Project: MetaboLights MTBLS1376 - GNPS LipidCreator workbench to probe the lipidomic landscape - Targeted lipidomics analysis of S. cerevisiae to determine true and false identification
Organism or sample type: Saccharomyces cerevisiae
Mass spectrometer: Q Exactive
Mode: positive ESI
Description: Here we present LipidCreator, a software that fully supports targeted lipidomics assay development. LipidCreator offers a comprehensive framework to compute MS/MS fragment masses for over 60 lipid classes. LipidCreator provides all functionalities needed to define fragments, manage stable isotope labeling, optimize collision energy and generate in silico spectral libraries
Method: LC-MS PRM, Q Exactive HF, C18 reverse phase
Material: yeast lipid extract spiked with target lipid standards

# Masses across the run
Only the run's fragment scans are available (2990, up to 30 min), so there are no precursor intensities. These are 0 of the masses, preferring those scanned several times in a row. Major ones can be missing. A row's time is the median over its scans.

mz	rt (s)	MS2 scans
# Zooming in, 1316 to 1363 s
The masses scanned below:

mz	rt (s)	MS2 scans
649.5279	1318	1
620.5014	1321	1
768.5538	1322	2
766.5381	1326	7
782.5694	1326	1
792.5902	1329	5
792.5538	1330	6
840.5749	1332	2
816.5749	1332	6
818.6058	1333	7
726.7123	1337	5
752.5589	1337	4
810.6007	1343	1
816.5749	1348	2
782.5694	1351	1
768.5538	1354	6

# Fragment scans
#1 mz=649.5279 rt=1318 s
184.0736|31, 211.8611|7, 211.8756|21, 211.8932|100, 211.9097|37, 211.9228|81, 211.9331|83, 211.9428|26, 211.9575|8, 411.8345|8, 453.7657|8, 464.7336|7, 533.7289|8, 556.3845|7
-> Tentative composition C35H74N2O6P+. Some main peaks are unassigned, so the spectrum may be mixed.

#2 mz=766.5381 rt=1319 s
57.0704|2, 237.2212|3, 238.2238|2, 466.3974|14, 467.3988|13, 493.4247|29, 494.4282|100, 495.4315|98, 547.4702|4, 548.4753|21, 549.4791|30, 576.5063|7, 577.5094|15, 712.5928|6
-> Tentative composition C43H77NO8P+.

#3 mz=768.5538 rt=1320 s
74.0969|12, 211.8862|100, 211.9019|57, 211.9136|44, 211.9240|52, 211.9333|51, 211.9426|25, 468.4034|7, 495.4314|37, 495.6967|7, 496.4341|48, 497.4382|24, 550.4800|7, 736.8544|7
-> Tentative composition C43H79NO8P+. Some main peaks are unassigned, so the spectrum may be mixed.

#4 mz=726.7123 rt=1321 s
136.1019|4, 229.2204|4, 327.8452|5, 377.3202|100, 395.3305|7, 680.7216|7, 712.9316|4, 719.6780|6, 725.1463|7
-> Tentatively CCCCCCCCCCCCCCCCCCCCCC(=O)OC1CCC2(C)C(=CCC3C2CCC2(C)C(C(C)CCCC(C)C)CCC32)C1 or a related isomer (C49H88O2, [M+NH4]+).
Ranked candidates for C49H88O2 [M+NH4]+:
  CCCCCCCCCCCCCCCCCCCCCC(=O)OC1CCC2(C)C(=CCC3C2CCC2(C)C(C(C)CCCC(C)C)CCC32)C1 (0.08)
  CCCCCCCCC=CCCCCCCCCCCCC(=O)OC1CCC2(C)C(CCC3C2CCC2(C)C(C(C)CCCC(C)C)CCC32)C1 (0.03)
  something else (0.89)

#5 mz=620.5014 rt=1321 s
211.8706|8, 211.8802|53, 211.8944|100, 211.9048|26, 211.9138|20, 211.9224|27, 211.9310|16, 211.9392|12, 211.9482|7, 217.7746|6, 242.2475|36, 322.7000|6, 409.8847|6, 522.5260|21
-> Tentative composition C34H71NO6P+. This scan alone may not settle the call. Some main peaks are unassigned, so the spectrum may be mixed.

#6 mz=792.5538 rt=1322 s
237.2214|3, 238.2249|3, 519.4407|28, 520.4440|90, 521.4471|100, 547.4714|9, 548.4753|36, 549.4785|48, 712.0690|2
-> Fragments: 547.4714 C35H63O4+, 519.4407 C33H59O4+. Tentative composition C45H79NO8P+.

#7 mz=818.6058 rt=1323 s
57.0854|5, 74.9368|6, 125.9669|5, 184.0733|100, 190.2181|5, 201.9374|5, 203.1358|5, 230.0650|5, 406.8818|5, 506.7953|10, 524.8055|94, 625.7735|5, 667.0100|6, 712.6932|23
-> ether phosphatidylcholine; PC O-40:7; C48H84NO7P; [M+H]+.

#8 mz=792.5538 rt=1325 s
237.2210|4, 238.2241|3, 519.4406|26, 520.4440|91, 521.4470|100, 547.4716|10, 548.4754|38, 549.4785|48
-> Assigned ions: 547.4716 C35H63O4+, 519.4406 C33H59O4+, 237.2210 C16H29O+. Tentative composition C45H79NO8P+.

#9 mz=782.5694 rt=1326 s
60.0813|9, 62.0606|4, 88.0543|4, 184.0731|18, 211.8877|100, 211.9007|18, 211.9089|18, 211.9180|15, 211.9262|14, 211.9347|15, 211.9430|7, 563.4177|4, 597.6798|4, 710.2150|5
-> Tentative composition C44H81NO8P+. Some main peaks are unassigned, so the spectrum may be mixed.

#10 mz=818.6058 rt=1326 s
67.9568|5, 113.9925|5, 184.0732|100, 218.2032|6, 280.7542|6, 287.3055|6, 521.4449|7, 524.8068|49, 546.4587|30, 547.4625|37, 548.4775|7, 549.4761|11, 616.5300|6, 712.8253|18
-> [M+H]+ of PC O-40:7, C48H84NO7P (rule-based lipid annotation).

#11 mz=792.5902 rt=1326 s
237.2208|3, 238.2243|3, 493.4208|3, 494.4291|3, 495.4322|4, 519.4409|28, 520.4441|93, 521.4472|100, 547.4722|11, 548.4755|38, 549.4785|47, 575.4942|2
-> Tentative composition C46H83NO7P+.

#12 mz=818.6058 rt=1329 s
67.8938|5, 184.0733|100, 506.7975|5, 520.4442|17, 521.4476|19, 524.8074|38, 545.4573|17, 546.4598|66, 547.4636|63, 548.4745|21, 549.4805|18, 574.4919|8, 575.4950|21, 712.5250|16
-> Fragment formulas: 545.4573 C35H61O4+, 184.0733 C5H15NO4P+. Level 3: PC O-40:7 | C48H84NO7P | [M+H]+. Sum composition; the individual chains are not resolved.

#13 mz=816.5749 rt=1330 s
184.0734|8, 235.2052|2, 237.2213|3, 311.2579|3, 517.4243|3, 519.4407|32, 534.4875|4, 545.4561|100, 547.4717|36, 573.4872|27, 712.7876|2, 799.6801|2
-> Fragments: 547.4717 C35H63O4+, 545.4561 C35H61O4+. Tentative composition C44H83NO10P+.

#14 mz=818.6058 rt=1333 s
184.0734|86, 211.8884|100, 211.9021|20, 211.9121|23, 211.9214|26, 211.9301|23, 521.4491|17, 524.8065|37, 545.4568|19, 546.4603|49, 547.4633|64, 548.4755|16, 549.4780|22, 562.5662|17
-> Assigned product ions: 545.4568 C35H61O4+, 184.0734 C5H15NO4P+. Lipid: PC O-40:7 (C48H84NO7P, [M+H]+).

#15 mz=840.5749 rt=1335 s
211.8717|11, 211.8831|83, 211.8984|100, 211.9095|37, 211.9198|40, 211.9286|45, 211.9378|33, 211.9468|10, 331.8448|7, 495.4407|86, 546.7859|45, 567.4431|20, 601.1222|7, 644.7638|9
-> Tentative composition C46H83NO10P+. This scan alone may not settle the call. Some main peaks are unassigned, so the spectrum may be mixed.

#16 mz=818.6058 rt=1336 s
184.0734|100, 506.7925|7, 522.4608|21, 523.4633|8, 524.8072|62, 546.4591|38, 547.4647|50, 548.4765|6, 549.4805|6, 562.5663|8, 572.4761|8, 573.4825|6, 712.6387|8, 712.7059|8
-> Lipid: PC O-40:7 (C48H84NO7P, [M+H]+).

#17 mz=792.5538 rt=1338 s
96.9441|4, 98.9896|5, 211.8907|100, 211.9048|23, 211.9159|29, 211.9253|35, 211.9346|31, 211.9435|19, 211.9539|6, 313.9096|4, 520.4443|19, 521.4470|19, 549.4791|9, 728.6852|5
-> Tentative composition C45H79NO8P+. Some main peaks are unassigned, so the spectrum may be mixed.

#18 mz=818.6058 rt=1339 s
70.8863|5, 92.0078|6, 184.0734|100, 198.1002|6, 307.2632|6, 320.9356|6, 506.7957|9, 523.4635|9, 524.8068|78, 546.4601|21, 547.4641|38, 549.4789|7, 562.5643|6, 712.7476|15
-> Assigned ions: 307.2632 C20H35O2+, 184.0734 C5H15NO4P+. Lipid: PC O-40:7 (C48H84NO7P, [M+H]+). Sum composition; the individual chains are not resolved.

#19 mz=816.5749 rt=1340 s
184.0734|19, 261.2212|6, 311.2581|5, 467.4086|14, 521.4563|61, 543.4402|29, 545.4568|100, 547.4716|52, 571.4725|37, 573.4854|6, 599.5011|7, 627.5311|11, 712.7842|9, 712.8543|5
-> Tentative composition C44H83NO10P+.

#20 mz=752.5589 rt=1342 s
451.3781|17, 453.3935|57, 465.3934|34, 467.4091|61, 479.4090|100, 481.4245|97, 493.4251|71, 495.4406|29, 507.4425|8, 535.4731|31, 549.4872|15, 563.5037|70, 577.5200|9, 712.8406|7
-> Tentative composition C43H79NO7P+. This spectrum alone may not be enough to confirm it.

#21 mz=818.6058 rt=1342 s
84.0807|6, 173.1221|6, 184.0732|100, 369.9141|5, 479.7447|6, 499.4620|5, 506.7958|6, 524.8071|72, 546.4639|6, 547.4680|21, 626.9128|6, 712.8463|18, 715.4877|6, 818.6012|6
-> Fragments: 546.4639 C31H65NO4P+, 184.0732 C5H15NO4P+, 84.0807 C5H10N+. Lipid: PC O-40:7 (C48H84NO7P, [M+H]+).

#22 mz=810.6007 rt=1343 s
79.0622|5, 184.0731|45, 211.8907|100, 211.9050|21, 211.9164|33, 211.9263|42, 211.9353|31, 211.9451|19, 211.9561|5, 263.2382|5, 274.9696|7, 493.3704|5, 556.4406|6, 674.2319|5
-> Assigned ions: 263.2382 C18H31O+, 184.0731 C5H15NO4P+. Composition C46H85NO8P+; not identified further.

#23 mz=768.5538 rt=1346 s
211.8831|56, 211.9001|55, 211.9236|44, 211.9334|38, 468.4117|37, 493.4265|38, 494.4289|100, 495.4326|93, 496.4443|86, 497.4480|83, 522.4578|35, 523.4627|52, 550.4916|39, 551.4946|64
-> Tentative composition C43H79NO8P+.

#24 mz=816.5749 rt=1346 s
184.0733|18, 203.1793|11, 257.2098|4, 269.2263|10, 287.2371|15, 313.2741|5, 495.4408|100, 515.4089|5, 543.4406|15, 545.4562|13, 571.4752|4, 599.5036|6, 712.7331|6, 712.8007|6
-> Peaks explained: 495.4408 C31H59O4+, 184.0733 C5H15NO4P+. Tentative composition C44H83NO10P+.

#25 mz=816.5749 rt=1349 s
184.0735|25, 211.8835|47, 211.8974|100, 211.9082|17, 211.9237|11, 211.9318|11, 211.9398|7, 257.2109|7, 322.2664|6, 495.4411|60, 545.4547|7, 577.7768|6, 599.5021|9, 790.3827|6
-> Tentative composition C44H83NO10P+. Some main peaks are unassigned, so the spectrum may be mixed.

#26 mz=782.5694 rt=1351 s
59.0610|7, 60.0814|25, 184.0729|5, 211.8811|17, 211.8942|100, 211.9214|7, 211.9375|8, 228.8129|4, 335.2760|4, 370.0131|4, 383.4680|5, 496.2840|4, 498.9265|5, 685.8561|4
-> Tentative composition C44H81NO8P+. This scan alone may not settle the call. Some main peaks are unassigned, so the spectrum may be mixed.

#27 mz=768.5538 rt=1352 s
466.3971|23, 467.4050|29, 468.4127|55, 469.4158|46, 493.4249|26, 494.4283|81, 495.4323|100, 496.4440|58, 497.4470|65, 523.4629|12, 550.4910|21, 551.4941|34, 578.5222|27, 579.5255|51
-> Tentatively the lipid PA 40:5 (C43H75O8P, [M+NH4]+).

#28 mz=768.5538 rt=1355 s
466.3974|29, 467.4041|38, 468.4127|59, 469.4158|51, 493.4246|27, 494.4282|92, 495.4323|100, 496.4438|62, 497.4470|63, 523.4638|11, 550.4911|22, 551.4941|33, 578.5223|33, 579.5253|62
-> Tentatively the lipid PA 40:5 (C43H75O8P, [M+NH4]+).

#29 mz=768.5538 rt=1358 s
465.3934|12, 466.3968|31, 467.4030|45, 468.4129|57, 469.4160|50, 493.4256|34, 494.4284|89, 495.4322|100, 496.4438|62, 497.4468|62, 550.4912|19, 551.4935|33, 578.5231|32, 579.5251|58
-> Tentatively the lipid PA 40:5 (C43H75O8P, [M+NH4]+).

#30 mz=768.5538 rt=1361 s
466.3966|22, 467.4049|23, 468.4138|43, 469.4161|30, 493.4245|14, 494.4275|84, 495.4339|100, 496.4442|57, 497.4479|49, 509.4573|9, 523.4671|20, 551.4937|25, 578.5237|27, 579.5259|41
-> Fragment formulas: 509.4573 C32H61O4+, 493.4245 C31H57O4+. Tentatively the lipid PA 40:5 (C43H75O8P, [M+NH4]+).

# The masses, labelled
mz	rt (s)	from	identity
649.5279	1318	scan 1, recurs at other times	tentatively C35H74N2O6P+ (the spectrum may be mixed) (perhaps background, or a peak's tail)
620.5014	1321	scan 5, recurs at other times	tentatively C34H71NO6P+ (the spectrum may be mixed) (perhaps background, or a peak's tail)
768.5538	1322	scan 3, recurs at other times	tentatively C43H79NO8P+ (the spectrum may be mixed) (perhaps background, or a peak's tail)
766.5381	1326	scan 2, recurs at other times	tentatively C43H77NO8P+ (perhaps background, or a peak's tail)
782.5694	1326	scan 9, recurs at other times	tentatively C44H81NO8P+ (the spectrum may be mixed) (perhaps background, or a peak's tail)
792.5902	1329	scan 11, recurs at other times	tentatively C46H83NO7P+ (perhaps background, or a peak's tail)
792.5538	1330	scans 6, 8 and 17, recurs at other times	tentatively C45H79NO8P+ (perhaps background, or a peak's tail)
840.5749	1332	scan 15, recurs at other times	tentatively C46H83NO10P+ (the spectrum may be mixed) (perhaps background, or a peak's tail)
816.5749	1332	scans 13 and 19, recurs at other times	tentatively C44H83NO10P+ (perhaps background, or a peak's tail)
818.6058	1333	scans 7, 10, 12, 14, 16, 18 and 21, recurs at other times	PC O-40:7, C48H84NO7P [M+H]+ (perhaps background, or a peak's tail)
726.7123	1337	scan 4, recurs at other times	tentatively CCCCCCCCCCCCCCCCCCCCCC(=O)OC1CCC2(C)C(=CCC3C2CCC2(C)C(C(C)CCCC(C)C)CCC32)C1 or an isomer, C49H88O2 [M+NH4]+ (perhaps background, or a peak's tail)
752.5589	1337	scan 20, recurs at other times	tentatively C43H79NO7P+ (perhaps background, or a peak's tail)
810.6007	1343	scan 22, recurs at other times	probably C46H85NO8P+ (perhaps background, or a peak's tail)
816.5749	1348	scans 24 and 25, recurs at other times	tentatively C44H83NO10P+ (perhaps background, or a peak's tail)
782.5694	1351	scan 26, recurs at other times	tentatively C44H81NO8P+ (the spectrum may be mixed) (perhaps background, or a peak's tail)
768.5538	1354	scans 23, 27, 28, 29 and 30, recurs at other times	tentatively PA 40:5, C43H75O8P [M+NH4]+ (perhaps background, or a peak's tail)